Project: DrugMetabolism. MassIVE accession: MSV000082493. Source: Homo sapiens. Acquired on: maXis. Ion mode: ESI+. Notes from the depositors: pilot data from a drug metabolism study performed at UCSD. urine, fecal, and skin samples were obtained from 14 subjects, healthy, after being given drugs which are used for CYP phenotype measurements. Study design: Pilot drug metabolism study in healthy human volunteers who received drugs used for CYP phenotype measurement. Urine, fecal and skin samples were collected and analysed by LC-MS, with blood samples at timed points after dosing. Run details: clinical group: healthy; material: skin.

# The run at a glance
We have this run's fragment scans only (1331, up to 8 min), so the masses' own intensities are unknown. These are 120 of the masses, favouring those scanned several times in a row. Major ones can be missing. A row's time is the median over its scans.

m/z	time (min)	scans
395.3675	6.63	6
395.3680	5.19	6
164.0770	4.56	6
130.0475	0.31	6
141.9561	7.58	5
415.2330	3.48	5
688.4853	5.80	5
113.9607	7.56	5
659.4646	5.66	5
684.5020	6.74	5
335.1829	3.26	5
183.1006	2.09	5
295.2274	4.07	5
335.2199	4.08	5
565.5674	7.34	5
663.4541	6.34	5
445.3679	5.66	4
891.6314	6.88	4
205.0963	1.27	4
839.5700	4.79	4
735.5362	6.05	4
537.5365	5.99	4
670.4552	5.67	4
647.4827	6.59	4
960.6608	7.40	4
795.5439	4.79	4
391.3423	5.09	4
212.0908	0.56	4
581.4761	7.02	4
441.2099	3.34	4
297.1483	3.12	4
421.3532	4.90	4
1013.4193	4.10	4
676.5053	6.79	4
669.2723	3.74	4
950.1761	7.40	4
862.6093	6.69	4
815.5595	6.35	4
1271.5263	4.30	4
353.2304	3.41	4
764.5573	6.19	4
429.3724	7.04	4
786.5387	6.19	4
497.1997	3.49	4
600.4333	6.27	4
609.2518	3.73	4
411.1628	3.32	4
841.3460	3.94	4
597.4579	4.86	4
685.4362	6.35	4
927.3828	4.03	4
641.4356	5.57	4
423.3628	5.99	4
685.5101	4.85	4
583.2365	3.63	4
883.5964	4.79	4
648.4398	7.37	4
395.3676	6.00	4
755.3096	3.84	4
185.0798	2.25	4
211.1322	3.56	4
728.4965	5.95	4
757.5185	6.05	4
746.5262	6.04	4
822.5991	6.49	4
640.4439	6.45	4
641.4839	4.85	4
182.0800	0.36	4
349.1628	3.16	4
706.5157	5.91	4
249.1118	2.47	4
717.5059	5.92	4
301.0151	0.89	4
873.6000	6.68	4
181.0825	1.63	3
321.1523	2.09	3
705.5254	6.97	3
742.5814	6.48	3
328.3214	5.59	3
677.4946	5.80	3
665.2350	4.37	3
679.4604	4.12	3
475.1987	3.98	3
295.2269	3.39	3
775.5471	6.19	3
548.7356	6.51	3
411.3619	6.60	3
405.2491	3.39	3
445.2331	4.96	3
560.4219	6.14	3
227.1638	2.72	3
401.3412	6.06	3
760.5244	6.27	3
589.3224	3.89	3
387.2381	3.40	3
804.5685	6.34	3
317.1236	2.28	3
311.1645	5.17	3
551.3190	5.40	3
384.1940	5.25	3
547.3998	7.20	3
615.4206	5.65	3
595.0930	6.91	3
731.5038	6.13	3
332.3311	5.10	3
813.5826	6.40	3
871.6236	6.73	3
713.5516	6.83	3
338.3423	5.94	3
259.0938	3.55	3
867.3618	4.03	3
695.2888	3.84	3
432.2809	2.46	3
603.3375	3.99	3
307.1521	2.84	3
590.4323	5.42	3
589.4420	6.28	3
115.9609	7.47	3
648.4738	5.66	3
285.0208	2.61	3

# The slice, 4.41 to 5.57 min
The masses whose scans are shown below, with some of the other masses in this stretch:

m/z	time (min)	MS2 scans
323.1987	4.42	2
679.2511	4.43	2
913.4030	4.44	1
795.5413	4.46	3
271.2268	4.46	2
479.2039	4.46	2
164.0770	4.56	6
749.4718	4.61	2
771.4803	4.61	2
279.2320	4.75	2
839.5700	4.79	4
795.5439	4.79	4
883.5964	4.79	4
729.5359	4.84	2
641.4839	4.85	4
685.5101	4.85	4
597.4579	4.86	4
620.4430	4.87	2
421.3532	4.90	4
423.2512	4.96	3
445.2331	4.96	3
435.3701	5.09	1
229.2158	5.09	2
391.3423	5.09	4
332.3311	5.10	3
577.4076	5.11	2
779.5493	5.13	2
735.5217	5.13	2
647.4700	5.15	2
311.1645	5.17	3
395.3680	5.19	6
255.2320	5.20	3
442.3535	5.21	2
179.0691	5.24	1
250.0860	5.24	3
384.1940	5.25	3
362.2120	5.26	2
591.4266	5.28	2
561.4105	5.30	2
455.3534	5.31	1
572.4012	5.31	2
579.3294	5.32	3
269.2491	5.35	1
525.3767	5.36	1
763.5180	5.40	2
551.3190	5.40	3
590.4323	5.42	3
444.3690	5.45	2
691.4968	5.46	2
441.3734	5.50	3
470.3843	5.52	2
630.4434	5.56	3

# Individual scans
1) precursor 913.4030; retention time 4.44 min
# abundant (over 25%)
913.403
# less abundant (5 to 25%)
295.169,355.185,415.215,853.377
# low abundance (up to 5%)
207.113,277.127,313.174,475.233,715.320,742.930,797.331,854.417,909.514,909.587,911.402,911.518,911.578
Mass differences fit C2H4O2 to 853.377.

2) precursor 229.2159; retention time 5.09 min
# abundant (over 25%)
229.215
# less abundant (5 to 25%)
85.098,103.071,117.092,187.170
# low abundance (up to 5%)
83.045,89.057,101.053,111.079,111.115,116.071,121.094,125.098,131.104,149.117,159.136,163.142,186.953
Likely formula C14H28O2 ([M+H]+, ion C14H29O2+).

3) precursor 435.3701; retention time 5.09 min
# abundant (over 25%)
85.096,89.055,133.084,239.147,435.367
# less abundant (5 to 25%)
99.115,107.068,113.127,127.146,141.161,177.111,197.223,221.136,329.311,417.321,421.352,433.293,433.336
Likely formula C24H50O6 ([M+H]+, ion C24H51O6+). This scan alone may not settle the call.
Possible structures for C24H50O6 [M+H]+ (probability):
- CCCCCCCCCCCCCCOCCOCCOCCOCCOCCO (0.40)
- CCCCCCCCOCCOCCOCCOCCOCCOCCCCCC (0.03)
- CCCCCCCCCCOCCOCCOCCOCCOCCOCCCC (0.03)
- other (0.54)
Peak assignments:
- 99.115 C7H15+
- 127.146 C9H19+
- 197.223 C14H29+
- 239.147 C10H23O6+
- 421.352 C23H49O6+
- 435.367 C24H51O6+ (precursor)

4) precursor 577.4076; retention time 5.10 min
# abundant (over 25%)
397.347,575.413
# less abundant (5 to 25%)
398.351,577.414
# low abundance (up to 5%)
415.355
Tentative composition C34H57O7+. This scan alone may not settle the call. Much of the strong signal is not assigned to this ion.

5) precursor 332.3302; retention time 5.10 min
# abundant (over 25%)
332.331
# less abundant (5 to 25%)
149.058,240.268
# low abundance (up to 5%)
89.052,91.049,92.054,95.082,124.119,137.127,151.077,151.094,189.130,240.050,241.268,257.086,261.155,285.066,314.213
Tentatively Benzyl-dimethyl-tetradecylammonium, CCCCCCCCCCCCCC[N+](C)(C)Cc1ccccc1 or a related isomer (C23H42N, [M]+).

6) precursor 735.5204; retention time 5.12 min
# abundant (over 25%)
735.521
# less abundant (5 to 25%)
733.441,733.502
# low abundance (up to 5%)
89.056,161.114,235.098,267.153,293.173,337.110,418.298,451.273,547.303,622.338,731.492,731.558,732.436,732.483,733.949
Tentative composition C37H76NaO12+. Another ion of the same compound would help confirm this.

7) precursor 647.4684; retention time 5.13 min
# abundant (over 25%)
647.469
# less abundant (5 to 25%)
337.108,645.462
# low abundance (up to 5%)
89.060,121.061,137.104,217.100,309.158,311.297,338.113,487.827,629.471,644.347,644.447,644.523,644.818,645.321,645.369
Low-mass fragments fit 89.060 C4H9O2+.

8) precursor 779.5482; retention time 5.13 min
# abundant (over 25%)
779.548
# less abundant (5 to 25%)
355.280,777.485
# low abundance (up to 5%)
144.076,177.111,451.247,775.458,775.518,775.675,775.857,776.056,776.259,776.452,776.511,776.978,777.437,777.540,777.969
Tentative composition C46H76NaO8+. This scan alone may not settle the call.

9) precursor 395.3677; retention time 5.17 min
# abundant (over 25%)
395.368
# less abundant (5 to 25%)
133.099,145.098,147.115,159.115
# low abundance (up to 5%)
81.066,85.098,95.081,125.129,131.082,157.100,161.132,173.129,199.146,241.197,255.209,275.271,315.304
Tentative composition C29H47+.

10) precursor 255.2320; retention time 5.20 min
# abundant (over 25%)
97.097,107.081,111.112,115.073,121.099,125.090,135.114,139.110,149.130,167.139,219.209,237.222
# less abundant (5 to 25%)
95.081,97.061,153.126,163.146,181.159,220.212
The ion is C16H31O2+. Much of the strong signal is not assigned to this ion.

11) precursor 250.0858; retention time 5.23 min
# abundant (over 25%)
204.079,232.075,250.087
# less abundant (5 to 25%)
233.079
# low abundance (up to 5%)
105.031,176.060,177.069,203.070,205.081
Tentatively 2-Cyano-3,3-diphenylacrylic acid, N#CC(C(=O)O)=C(c1ccccc1)c1ccccc1 (C16H11NO2, [M+H]+).
Possible structures for C16H11NO2 [M+H]+ (probability):
- 2-Cyano-3,3-diphenylacrylic acid, N#CC(C(=O)O)=C(c1ccccc1)c1ccccc1 (0.66)
- other (0.34)
Peak assignments:
- 204.079 C15H10N+
- 232.075 C16H10NO+
- 250.087 C16H12NO2+ (precursor)

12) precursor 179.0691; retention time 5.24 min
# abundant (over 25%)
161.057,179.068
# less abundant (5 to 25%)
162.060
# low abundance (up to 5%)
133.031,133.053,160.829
Tentatively 4-Methoxycinnamic acid, COc1ccc(C=CC(=O)O)cc1 or a related isomer (C10H10O3, [M+H]+). Class: Cinnamic acids and derivatives.
Possible structures for C10H10O3 [M+H]+ (probability):
- 4-Methoxycinnamic acid, COc1ccc(C=CC(=O)O)cc1 (0.35)
- other (0.65)
Peak assignments:
- 161.057 C10H9O2+
- 179.068 C10H11O3+ (precursor)

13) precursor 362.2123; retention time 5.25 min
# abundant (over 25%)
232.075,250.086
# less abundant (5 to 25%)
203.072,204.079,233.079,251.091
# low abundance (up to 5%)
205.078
Octocrylene, C24H27NO2, [M+H]+, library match (level 2). SMILES CCCCC(CC)COC(=O)C(C#N)=C(c1ccccc1)c1ccccc1. Class: Benzene and substituted derivatives.
Peak assignments:
- 204.079 C15H10N+ (piece *C(C#N)=C(c1ccccc1)c1ccccc1)
- 232.075 C16H10NO+ (piece *C(=O)C(C#N)=C(c1ccccc1)c1ccccc1)
- 250.086 C16H12NO2+ (piece *OC(=O)C(C#N)=C(c1ccccc1)c1ccccc1)

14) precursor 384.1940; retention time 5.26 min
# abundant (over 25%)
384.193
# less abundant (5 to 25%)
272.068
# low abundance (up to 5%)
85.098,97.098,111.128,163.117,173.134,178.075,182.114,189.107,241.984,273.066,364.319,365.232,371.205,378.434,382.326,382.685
Comes out with scan 13, and together they fit one molecule, C24H27NO2, as [M+H]+ there and [M+Na]+ here. That would make the ion C24H27NNaO2+.

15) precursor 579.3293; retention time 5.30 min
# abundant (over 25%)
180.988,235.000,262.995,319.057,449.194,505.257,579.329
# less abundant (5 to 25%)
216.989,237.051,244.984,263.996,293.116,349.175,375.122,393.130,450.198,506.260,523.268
Tentative composition C28H52O10P+.
Peak assignments:
- 180.988 C4H6O6P+
- 216.989 C7H6O6P+
- 237.051 C8H14O6P+
- 244.984 C8H6O7P+
- 349.175 C16H30O6P+
- 393.130 C16H26O9P+
- 449.194 C20H34O9P+
- 505.257 C24H42O9P+
- 523.268 C24H44O10P+
- 579.329 C28H52O10P+ (precursor)

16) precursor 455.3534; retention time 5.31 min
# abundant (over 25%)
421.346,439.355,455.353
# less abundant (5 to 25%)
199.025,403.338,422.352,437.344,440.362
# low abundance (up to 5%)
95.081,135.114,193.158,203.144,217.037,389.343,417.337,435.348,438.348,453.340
The ion is C30H47O3+. This scan alone may not settle the call.

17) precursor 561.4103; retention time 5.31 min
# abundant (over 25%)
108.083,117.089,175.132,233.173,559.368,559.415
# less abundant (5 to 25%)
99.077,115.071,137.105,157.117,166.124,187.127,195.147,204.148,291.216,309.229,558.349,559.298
Tentative composition C34H57O6+. This scan alone may not settle the call. Much of the strong signal is not assigned to this ion.

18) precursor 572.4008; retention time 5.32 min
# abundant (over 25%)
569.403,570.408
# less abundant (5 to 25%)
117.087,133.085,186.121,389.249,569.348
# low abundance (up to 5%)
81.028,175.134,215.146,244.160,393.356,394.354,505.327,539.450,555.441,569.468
Tentative composition C27H58NO11+. This spectrum alone may not be enough to confirm it. Much of the strong signal is not assigned to this ion.

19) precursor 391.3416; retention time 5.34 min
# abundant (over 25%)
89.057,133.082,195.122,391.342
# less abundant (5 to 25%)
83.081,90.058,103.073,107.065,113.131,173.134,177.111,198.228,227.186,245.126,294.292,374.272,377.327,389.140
Tentative composition C22H47O5+.
Possible structures for C22H46O5 [M+H]+ (probability):
- 2-[2-[2-(2-tetradecoxyethoxy)ethoxy]ethoxy]ethanol, CCCCCCCCCCCCCCOCCOCCOCCOCCO (0.38)
- 2-[2-[2-(2-tetradecan-6-yloxyethoxy)ethoxy]ethoxy]ethanol, CCCCCCCCC(CCCCC)OCCOCCOCCOCCO (0.04)
- other (0.58)
Peak assignments:
- 113.131 C8H17+
- 195.122 C8H19O5+
- 377.327 C21H45O5+
- 391.342 C22H47O5+ (precursor)

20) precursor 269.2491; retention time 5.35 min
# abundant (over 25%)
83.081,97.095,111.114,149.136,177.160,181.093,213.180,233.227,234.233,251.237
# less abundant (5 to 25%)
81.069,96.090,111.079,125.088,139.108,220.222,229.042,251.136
Tentative composition C17H33O2+. Much of the strong signal is not assigned to this ion.

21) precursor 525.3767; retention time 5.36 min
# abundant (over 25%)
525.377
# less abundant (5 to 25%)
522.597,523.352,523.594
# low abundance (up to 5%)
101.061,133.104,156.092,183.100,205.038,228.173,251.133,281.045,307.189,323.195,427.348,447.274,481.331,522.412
Tentative composition C28H54NaO7+. This scan alone may not settle the call.

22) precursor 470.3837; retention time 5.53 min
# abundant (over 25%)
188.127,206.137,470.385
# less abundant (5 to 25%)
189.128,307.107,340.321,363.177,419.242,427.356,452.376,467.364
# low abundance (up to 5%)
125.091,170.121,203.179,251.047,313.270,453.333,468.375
Likely formula C27H51NO5 ([M+H]+, ion C27H52NO5+). Class: Fatty Acyls.
Peak assignments:
- 188.127 C9H18NO3+
- 203.179 C15H23+
- 206.137 C9H20NO4+
- 340.321 C21H42NO2+
- 452.376 C27H50NO4+
- 470.385 C27H52NO5+ (precursor)

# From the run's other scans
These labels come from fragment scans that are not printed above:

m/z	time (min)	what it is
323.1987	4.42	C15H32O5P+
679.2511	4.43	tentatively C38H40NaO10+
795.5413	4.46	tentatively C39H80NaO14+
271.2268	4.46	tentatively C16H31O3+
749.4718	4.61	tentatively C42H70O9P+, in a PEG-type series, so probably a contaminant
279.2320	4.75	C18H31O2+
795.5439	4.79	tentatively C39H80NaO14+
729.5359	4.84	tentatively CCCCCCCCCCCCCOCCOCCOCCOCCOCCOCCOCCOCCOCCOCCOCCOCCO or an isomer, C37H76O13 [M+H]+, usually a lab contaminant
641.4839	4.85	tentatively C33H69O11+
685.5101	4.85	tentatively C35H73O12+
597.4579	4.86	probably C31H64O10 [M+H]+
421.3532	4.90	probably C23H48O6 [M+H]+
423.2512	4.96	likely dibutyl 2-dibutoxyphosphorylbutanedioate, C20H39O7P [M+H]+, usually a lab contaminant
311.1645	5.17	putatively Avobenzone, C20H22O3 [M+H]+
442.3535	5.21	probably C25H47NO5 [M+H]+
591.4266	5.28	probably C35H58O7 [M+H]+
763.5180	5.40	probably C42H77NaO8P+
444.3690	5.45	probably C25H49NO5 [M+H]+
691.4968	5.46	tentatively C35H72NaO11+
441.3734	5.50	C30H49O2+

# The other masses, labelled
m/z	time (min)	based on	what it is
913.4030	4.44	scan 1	unknown
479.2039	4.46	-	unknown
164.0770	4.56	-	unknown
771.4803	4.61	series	probably an ethoxylated polymer, one of a series with steps of C2H4O
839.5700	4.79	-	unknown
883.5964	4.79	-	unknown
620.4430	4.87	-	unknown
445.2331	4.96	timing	probably [M+Na]+ of the molecule that gives 423.2512 (likely dibutyl 2-dibutoxyphosphorylbutanedioate), usually a lab contaminant
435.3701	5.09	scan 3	probably C24H50O6 [M+H]+
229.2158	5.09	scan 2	probably C14H28O2 [M+H]+
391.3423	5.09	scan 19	tentatively C22H47O5+
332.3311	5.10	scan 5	tentatively Benzyl-dimethyl-tetradecylammonium or an isomer, C23H42N [M]+, usually a lab contaminant
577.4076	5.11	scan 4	tentatively C34H57O7+ (the spectrum may be mixed)
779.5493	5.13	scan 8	tentatively C46H76NaO8+
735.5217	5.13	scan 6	tentatively C37H76NaO12+
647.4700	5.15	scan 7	unknown
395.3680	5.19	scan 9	tentatively C29H47+
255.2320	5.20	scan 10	probably C16H31O2+ (the spectrum may be mixed)
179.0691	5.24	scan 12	tentatively 4-Methoxycinnamic acid or an isomer, C10H10O3 [M+H]+
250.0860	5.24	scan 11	tentatively 2-Cyano-3,3-diphenylacrylic acid, C16H11NO2 [M+H]+
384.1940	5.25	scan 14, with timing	probably [M+Na]+ of the molecule that gives 362.2120 (putatively Octocrylene), usually a lab contaminant
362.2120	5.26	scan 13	putatively Octocrylene, C24H27NO2 [M+H]+, usually a lab contaminant
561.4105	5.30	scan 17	tentatively C34H57O6+ (the spectrum may be mixed)
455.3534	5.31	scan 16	probably C30H47O3+
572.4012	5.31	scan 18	tentatively C27H58NO11+ (the spectrum may be mixed)
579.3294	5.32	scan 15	tentatively C28H52O10P+
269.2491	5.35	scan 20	tentatively C17H33O2+ (the spectrum may be mixed)
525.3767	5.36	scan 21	tentatively C28H54NaO7+
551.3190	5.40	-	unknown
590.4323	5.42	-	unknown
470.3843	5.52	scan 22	probably C27H51NO5 [M+H]+
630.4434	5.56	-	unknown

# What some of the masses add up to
- At 4.96 min, 2 masses probably come from one molecule, likely dibutyl 2-dibutoxyphosphorylbutanedioate (C20H39O7P), usually a lab contaminant: 423.2512 [M+H]+ and 445.2331 [M+Na]+.
- At 5.26 min, 2 masses probably come from one molecule, putatively Octocrylene (C24H27NO2), usually a lab contaminant: 362.2120 [M+H]+ and 384.1940 [M+Na]+.